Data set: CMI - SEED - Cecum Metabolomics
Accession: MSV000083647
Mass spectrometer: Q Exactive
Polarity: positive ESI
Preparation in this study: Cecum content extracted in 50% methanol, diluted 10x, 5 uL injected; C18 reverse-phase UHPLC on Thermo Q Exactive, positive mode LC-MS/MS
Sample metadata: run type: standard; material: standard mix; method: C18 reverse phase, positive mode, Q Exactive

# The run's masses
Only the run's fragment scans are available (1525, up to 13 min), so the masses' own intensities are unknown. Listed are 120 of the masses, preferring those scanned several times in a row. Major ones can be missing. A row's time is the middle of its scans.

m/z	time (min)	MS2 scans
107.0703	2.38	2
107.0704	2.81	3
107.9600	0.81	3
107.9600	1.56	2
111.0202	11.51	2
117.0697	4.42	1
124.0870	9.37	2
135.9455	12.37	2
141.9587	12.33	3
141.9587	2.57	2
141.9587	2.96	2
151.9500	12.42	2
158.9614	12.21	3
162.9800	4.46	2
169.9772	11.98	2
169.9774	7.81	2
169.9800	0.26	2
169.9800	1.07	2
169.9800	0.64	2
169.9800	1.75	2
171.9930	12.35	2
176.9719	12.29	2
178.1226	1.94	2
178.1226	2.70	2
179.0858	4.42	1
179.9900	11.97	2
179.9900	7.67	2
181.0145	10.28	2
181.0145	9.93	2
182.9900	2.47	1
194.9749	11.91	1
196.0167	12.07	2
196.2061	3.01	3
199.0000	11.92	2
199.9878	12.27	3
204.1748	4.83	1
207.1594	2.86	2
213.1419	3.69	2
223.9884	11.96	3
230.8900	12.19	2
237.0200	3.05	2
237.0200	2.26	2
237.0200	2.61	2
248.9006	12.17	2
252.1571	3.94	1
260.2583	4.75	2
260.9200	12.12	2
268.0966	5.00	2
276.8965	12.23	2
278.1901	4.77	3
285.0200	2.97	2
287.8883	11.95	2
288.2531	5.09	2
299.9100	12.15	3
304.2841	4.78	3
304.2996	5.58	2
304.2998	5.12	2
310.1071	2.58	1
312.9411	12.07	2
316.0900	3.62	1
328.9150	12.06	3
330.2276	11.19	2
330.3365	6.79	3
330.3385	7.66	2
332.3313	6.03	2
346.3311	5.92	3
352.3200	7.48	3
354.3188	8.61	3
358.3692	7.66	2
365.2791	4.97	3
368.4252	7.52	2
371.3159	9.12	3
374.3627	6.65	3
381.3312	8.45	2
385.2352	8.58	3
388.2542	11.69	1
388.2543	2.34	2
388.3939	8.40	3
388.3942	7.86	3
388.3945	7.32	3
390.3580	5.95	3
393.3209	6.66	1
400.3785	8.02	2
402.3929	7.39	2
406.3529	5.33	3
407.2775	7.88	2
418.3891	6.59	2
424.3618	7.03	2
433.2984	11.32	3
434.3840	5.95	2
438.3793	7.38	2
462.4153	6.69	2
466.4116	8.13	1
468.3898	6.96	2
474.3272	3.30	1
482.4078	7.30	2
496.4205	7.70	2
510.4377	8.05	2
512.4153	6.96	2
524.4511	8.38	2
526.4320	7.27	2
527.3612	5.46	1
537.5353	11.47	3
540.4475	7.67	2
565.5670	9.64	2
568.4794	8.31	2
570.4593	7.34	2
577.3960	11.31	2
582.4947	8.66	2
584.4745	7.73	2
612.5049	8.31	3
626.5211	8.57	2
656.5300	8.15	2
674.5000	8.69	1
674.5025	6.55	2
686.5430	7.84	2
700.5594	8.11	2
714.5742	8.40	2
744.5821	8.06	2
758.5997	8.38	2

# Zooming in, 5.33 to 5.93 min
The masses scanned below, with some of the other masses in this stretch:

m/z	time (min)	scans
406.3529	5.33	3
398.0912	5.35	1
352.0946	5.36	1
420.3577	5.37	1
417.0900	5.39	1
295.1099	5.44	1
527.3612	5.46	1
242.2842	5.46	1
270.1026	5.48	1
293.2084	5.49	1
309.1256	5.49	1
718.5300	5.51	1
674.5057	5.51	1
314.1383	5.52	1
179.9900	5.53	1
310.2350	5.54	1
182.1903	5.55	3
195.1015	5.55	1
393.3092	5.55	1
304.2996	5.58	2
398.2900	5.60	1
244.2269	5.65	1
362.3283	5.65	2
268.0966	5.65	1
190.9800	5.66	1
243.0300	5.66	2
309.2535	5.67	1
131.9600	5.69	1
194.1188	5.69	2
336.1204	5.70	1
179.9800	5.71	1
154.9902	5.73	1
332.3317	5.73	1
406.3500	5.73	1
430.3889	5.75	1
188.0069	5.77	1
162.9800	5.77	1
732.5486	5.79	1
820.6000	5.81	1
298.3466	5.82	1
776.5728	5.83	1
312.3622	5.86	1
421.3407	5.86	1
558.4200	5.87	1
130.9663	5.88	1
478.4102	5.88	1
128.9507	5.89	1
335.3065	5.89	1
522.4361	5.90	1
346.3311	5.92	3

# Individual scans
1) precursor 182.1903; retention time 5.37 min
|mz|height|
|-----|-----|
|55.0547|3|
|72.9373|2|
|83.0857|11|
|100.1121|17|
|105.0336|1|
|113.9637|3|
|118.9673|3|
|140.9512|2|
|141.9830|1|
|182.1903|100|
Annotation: The ion is C12H24N+. (p = 1.00). Likely class: Organonitrogen compounds.
Annotated peaks:
- m/z 55.0547 C4H7+
- m/z 83.0857 C6H11+
- m/z 100.1121 C6H14N+
- m/z 182.1903 C12H24N+ (precursor)

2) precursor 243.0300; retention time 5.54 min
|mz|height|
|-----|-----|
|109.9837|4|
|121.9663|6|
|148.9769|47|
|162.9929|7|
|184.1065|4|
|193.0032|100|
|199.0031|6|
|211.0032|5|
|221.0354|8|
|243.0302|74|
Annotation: Likely metal adduct ion. (p = 0.58)

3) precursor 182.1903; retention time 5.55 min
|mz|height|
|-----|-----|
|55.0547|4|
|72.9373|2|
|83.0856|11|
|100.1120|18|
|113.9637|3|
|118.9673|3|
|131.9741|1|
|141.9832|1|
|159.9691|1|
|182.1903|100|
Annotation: The ion is C12H24N+. (p = 1.00).
Annotated peaks:
- m/z 55.0547 C4H7+
- m/z 83.0856 C6H11+
- m/z 100.1120 C6H14N+
- m/z 182.1903 C12H24N+ (precursor)

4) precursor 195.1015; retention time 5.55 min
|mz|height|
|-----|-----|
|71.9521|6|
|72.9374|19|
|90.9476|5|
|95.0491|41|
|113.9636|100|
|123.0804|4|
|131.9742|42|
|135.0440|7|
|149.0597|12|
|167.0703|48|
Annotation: Ion C11H15O3+, likely [M+H]+ of C11H14O3; structure open. Some main peaks are unassigned, so the spectrum may be mixed.

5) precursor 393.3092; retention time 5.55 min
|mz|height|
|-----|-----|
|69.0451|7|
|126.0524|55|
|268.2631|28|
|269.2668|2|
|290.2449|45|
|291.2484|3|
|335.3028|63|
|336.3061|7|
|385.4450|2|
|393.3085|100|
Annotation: Likely Myristamidopropyl betaine, CCCCCCCCCCCCCC(=O)NCCC[N+](C)(C)CC(=O)[O-] or a close isomer (C21H42N2O3, [M+Na]+). (p = 0.74).
Annotated peaks:
- m/z 69.0451 C3H5N2+
- m/z 126.0524 C4H9NNaO2+
- m/z 268.2631 C17H34NO+
- m/z 290.2449 C17H33NNaO+
- m/z 335.3028 C19H40N2NaO+
- m/z 393.3085 C21H42N2NaO3+ (precursor)

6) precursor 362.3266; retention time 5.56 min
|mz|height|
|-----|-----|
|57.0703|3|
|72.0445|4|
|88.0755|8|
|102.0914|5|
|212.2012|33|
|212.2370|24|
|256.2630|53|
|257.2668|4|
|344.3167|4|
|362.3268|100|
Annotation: Ion C20H44NO4+, likely [M+H]+ of C20H43NO4; structure open. (p = 0.94).
Candidates for C20H43NO4 [M+H]+, with the chance of each:
- CCCCCCCCCCCCN(CCO)CCOCCOCCO (in silico) 0.18
- CCCCCCCCCCCCN(CCOCCO)CCOCCO 0.08
- not listed 0.74
Annotated peaks:
- m/z 57.0703 C4H9+
- m/z 72.0445 C3H6NO+
- m/z 88.0755 C4H10NO+
- m/z 102.0914 C5H12NO+
- m/z 212.2370 C14H30N+
- m/z 256.2630 C16H34NO+
- m/z 344.3167 C20H42NO3+
- m/z 362.3268 C20H44NO4+ (precursor)

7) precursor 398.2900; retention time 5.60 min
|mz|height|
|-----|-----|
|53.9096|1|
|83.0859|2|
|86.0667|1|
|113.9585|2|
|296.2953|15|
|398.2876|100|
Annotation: Candidate ion formulas, none certain: C22H40NO5+ 0.52. If C22H40NO5+: fragments: 296.2953 C19H38NO+, 83.0859 C6H11+. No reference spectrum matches.

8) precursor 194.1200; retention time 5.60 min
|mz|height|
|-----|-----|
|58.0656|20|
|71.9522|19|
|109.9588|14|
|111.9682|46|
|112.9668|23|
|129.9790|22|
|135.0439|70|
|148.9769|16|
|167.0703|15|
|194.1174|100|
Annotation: Ion C11H16NO2+, likely [M+H]+ of C11H15NO2; structure open.

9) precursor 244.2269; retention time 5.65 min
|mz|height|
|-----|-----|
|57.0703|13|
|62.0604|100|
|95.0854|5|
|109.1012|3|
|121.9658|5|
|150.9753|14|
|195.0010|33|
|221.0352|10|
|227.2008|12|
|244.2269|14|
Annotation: N-acylethanolamine; NAE 12:0; C14H29NO2; [M+H]+.
Annotated peaks:
- m/z 57.0703 C4H9+
- m/z 62.0604 C2H8NO+
- m/z 95.0854 C7H11+
- m/z 227.2008 C14H27O2+
- m/z 244.2269 C14H30NO2+ (precursor)

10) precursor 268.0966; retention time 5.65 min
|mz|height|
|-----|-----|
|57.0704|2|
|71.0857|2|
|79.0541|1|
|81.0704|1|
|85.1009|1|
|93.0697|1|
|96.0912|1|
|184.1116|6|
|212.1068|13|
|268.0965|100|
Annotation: The ion is C16H14NO3+. (p = 1.00).
Annotated peaks:
- m/z 79.0541 C6H7+
- m/z 81.0704 C6H9+
- m/z 93.0697 C7H9+
- m/z 184.1116 C13H14N+
- m/z 212.1068 C14H14NO+
- m/z 268.0965 C16H14NO3+ (precursor)

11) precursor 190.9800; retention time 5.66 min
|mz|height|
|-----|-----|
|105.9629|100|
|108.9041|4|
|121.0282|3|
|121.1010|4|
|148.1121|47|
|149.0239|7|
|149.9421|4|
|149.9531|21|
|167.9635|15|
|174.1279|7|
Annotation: Likely inorganic or metal-containing ion. (p = 0.80)

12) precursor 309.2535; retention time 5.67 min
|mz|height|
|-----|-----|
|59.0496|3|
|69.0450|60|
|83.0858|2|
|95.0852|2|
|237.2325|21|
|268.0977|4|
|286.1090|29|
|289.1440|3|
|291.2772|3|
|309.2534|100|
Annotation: Best ion formula, uncertain: C18H33N2O2+. (p = 0.87).
Annotated peaks:
- m/z 59.0496 C3H7O+
- m/z 69.0450 C3H5N2+
- m/z 237.2325 C15H29N2+
- m/z 309.2534 C18H33N2O2+ (precursor)

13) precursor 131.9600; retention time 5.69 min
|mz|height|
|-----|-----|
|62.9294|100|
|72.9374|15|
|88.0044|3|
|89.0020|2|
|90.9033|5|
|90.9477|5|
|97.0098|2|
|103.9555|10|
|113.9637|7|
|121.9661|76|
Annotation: Likely inorganic or metal-containing ion. (p = 0.80)

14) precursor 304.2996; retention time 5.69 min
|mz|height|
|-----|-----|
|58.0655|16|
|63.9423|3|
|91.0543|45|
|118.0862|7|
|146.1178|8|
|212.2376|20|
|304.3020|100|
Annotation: Candidate ion formulas, none certain: C21H38N+ 0.84. If C21H38N+: assigned product ions: 212.2376 C14H30N+, 91.0543 C7H7+, 58.0655 C3H8N+. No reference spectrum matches.

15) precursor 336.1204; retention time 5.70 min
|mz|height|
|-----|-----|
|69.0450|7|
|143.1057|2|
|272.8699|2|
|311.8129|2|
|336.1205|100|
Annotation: The ion is C18H19NNaO4+. This ion alone may not settle the call.

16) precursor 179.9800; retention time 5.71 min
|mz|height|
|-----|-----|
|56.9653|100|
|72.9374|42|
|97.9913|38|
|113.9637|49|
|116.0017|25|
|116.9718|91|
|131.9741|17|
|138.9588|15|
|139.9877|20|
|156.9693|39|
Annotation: Likely inorganic or metal-containing ion. (p = 0.80)

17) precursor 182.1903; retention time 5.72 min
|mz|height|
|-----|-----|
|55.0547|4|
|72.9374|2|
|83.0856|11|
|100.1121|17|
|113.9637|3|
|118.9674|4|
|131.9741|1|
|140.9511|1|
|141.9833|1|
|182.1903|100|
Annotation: The ion is C12H24N+. (p = 1.00).
Annotated peaks:
- m/z 55.0547 C4H7+
- m/z 83.0856 C6H11+
- m/z 100.1121 C6H14N+
- m/z 182.1903 C12H24N+ (precursor)

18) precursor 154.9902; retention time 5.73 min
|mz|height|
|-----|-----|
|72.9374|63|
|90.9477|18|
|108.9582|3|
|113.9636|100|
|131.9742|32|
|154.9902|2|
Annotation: Likely inorganic or metal-containing ion. (p = 0.80)

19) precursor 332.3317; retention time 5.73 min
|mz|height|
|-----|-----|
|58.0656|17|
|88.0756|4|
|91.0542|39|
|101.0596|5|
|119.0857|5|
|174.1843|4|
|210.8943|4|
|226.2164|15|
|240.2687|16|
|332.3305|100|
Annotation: Benzyl-dimethyl-tetradecylammonium, CCCCCCCCCCCCCC[N+](C)(C)Cc1ccccc1 or a close isomer (C23H42N, [M]+). (p = 0.91). Likely class: Benzene and substituted derivatives.
Annotated peaks:
- m/z 58.0656 C3H8N+
- m/z 91.0542 C7H7+
- m/z 119.0857 C9H11+
- m/z 240.2687 C16H34N+
- m/z 332.3305 C23H42N+ (precursor)

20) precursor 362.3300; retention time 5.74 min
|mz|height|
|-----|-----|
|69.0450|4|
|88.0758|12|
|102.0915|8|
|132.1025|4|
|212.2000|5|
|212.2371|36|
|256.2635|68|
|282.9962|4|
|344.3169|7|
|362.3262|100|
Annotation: Low-mass fragments fit 132.1025 C6H14NO2+, 102.0915 C5H12NO+, 88.0758 C4H10NO+, 69.0450 C3H5N2+. No confident formula. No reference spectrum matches.

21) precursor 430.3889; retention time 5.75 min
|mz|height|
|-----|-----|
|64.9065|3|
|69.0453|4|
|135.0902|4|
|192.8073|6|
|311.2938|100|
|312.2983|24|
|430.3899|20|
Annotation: Best ion formula, uncertain: C25H52NO4+. (p = 0.79).
Annotated peaks:
- m/z 311.2938 C20H39O2+
- m/z 430.3899 C25H52NO4+ (precursor)

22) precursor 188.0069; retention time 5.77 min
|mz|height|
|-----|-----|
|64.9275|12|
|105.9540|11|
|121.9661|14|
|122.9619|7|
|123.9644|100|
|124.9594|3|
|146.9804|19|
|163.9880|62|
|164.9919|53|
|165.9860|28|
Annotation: Likely inorganic or metal-containing ion. (p = 0.80)

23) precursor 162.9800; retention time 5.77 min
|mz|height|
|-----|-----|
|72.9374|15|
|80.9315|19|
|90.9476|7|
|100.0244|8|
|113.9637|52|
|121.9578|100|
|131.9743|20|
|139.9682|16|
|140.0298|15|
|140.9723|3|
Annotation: Likely inorganic or metal-containing ion. (p = 0.80)

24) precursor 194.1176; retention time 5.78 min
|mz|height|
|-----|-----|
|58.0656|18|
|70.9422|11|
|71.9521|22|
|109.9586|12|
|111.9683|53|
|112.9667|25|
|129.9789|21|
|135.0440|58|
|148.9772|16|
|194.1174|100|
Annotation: Ion C11H16NO2+, likely [M]+ of C11H16NO2; structure open.

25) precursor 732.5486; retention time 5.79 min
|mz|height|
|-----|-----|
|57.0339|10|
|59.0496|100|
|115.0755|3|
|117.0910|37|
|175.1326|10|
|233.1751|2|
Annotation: Best structure, with high confidence: PPG (12), CC(O)COC(C)COC(C)COC(C)COC(C)COC(C)COC(C)COC(C)COC(C)COC(C)COC(C)COC(C)CO (C36H74O13, [M+NH4]+). (p = 0.95).
Candidates for C36H74O13 [M+NH4]+, with the chance of each:
- PPG (12), CC(O)COC(C)COC(C)COC(C)COC(C)COC(C)COC(C)COC(C)COC(C)COC(C)COC(C)COC(C)CO 0.95
- not listed 0.05
Annotated peaks:
- m/z 57.0339 C3H5O+
- m/z 59.0496 C3H7O+
- m/z 117.0910 C6H13O2+
- m/z 175.1326 C9H19O3+

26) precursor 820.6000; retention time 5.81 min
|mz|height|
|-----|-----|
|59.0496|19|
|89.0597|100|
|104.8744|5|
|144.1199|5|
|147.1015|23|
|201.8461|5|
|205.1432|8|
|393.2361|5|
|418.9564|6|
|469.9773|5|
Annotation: Ion C40H86NO15+, likely [M+NH4]+ of C40H82O15; structure open. (p = 0.82).
Candidates for C40H82O15 [M+NH4]+, with the chance of each:
- CC(CO)OCC(C)OCC(C)OCC(C)OCC(C)OCC(C)OCC(C)OCC(C)OCC(C)OCC(C)OCC(C)OCC(C)OCCOCCO (in silico) 0.09
- CC(O)COC(C)COC(C)COC(C)COC(C)COC(C)COC(C)COC(C)COC(C)COC(C)COC(C)COC(C)COCCOCCO (in silico) 0.03
- not listed 0.88
Annotated peaks:
- m/z 59.0496 C3H7O+
- m/z 89.0597 C4H9O2+
- m/z 147.1015 C7H15O3+
- m/z 205.1432 C10H21O4+

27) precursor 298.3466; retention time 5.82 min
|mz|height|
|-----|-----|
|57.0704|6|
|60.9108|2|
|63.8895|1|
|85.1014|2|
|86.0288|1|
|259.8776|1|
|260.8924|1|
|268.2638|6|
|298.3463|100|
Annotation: The ion is C20H44N+.

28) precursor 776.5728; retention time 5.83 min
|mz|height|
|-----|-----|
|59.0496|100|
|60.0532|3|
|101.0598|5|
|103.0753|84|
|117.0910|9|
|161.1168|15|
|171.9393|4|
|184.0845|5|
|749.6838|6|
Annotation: Low-mass fragments fit 117.0910 C6H13O2+, 103.0753 C5H11O2+, 101.0598 C5H9O2+, 59.0496 C3H7O+. No confident formula. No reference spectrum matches.

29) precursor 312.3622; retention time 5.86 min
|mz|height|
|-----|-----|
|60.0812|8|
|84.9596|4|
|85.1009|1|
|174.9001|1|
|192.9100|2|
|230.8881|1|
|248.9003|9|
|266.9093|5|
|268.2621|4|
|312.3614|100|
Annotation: Low-mass fragments fit 85.1009 C6H13+, 60.0812 C3H10N+. No confident formula. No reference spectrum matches.

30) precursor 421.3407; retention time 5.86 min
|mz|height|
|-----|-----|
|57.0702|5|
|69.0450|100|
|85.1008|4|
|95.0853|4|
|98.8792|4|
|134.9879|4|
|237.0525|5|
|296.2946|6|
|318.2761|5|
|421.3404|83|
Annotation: Low-mass fragments fit 69.0450 C3H5N2+, 57.0702 C4H9+. Candidate ion formulas, none certain: C25H45N2O3+ 0.36. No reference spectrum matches.

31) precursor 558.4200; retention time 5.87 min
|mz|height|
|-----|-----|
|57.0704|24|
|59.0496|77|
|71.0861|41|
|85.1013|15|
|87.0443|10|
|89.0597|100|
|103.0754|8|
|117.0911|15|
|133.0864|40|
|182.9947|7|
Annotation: [M+NH4]+ of C27H56O10; a weak lead is CCCCCCCCCOCCOCCOCCOCCOCCOCCOCCOCCOCCO or something close to it. (p = 0.51).
Candidates for C27H56O10 [M+NH4]+, with the chance of each:
- CCCCCCCCCOCCOCCOCCOCCOCCOCCOCCOCCOCCO 0.12
- not listed 0.88
Annotated peaks:
- m/z 57.0704 C4H9+
- m/z 59.0496 C3H7O+
- m/z 71.0861 C5H11+
- m/z 85.1013 C6H13+
- m/z 87.0443 C4H7O2+
- m/z 89.0597 C4H9O2+
- m/z 103.0754 C5H11O2+
- m/z 117.0911 C6H13O2+
- m/z 133.0864 C6H13O3+

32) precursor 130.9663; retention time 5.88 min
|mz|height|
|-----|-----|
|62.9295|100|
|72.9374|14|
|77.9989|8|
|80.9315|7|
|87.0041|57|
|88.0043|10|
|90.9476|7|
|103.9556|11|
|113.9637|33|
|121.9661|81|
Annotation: Likely inorganic or metal-containing ion. (p = 0.80)

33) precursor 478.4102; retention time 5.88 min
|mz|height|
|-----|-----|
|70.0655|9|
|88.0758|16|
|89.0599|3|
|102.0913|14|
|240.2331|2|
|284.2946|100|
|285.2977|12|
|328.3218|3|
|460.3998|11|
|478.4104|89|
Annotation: Best formula C26H55NO6 as [M+H]+; not identified further.
Annotated peaks:
- m/z 70.0655 C4H8N+
- m/z 88.0758 C4H10NO+
- m/z 102.0913 C5H12NO+
- m/z 284.2946 C18H38NO+
- m/z 460.3998 C26H54NO5+
- m/z 478.4104 C26H56NO6+ (precursor)

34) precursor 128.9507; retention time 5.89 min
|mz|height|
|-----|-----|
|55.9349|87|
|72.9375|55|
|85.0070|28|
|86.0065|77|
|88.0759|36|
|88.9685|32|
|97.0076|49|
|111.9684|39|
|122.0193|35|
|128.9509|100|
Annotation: Likely inorganic or metal-containing ion. (p = 0.80)

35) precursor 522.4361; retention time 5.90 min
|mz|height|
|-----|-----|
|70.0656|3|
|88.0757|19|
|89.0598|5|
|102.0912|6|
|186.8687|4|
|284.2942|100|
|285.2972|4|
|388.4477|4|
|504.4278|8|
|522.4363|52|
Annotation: Formula C28H59NO7 ([M+H]+), rings plus double bonds: 0. No structure assigned.
Annotated peaks:
- m/z 88.0757 C4H10NO+
- m/z 102.0912 C5H12NO+
- m/z 284.2942 C18H38NO+
- m/z 504.4278 C28H58NO6+
- m/z 522.4363 C28H60NO7+ (precursor)

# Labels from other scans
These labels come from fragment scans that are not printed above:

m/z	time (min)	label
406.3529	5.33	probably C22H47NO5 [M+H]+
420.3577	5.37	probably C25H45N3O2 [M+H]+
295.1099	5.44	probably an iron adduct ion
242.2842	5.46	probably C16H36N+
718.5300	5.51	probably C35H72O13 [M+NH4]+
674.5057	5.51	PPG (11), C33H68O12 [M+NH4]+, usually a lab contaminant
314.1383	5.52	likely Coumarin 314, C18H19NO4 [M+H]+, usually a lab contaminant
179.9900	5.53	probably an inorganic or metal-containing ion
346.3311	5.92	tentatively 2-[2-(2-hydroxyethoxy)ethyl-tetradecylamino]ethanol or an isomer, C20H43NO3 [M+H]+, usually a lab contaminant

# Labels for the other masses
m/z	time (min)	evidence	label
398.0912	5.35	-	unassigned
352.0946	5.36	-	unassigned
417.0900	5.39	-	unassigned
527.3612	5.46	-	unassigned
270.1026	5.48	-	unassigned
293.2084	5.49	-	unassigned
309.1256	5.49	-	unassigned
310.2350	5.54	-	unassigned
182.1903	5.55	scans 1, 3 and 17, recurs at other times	C12H24N+ (perhaps background, or a peak's tail)
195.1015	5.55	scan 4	probably C11H14O3 [M+H]+ (the spectrum may be mixed)
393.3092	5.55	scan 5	likely Myristamidopropyl betaine or an isomer, C21H42N2O3 [M+Na]+, usually a lab contaminant
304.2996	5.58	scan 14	unassigned
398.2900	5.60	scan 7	unassigned
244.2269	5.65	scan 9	NAE 12:0, C14H29NO2 [M+H]+
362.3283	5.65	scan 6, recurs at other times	probably C20H43NO4 [M+H]+ (perhaps background, or a peak's tail)
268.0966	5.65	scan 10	C16H14NO3+
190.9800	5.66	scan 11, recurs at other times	probably an inorganic or metal-containing ion (perhaps background, or a peak's tail)
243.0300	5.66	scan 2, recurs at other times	probably a metal adduct ion (perhaps background, or a peak's tail)
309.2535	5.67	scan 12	tentatively C18H33N2O2+
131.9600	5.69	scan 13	probably an inorganic or metal-containing ion
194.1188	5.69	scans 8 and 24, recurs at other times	probably C11H15NO2 [M+H]+ (perhaps background, or a peak's tail)
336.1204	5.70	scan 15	probably C18H19NNaO4+
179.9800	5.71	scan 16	probably an inorganic or metal-containing ion
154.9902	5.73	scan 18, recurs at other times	probably an inorganic or metal-containing ion (perhaps background, or a peak's tail)
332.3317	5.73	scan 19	Benzyl-dimethyl-tetradecylammonium or an isomer, C23H42N [M]+, usually a lab contaminant
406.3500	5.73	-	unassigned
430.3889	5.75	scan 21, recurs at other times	tentatively C25H52NO4+ (perhaps background, or a peak's tail)
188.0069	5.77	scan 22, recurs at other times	probably an inorganic or metal-containing ion (perhaps background, or a peak's tail)
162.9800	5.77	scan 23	probably an inorganic or metal-containing ion
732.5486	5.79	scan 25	PPG (12), C36H74O13 [M+NH4]+, usually a lab contaminant
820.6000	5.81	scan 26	probably C40H82O15 [M+NH4]+
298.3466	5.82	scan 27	probably C20H44N+
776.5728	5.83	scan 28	unassigned
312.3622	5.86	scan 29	unassigned
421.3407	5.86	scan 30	unassigned
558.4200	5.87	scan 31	tentatively CCCCCCCCCOCCOCCOCCOCCOCCOCCOCCOCCOCCO or an isomer, C27H56O10 [M+NH4]+, usually a lab contaminant
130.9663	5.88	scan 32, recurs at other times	probably an inorganic or metal-containing ion (perhaps background, or a peak's tail)
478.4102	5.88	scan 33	probably C26H55NO6 [M+H]+, in a PEG-type series, so probably a contaminant
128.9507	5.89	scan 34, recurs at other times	probably an inorganic or metal-containing ion (perhaps background, or a peak's tail)
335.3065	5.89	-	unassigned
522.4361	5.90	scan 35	probably C28H59NO7 [M+H]+, in a PEG-type series, so probably a contaminant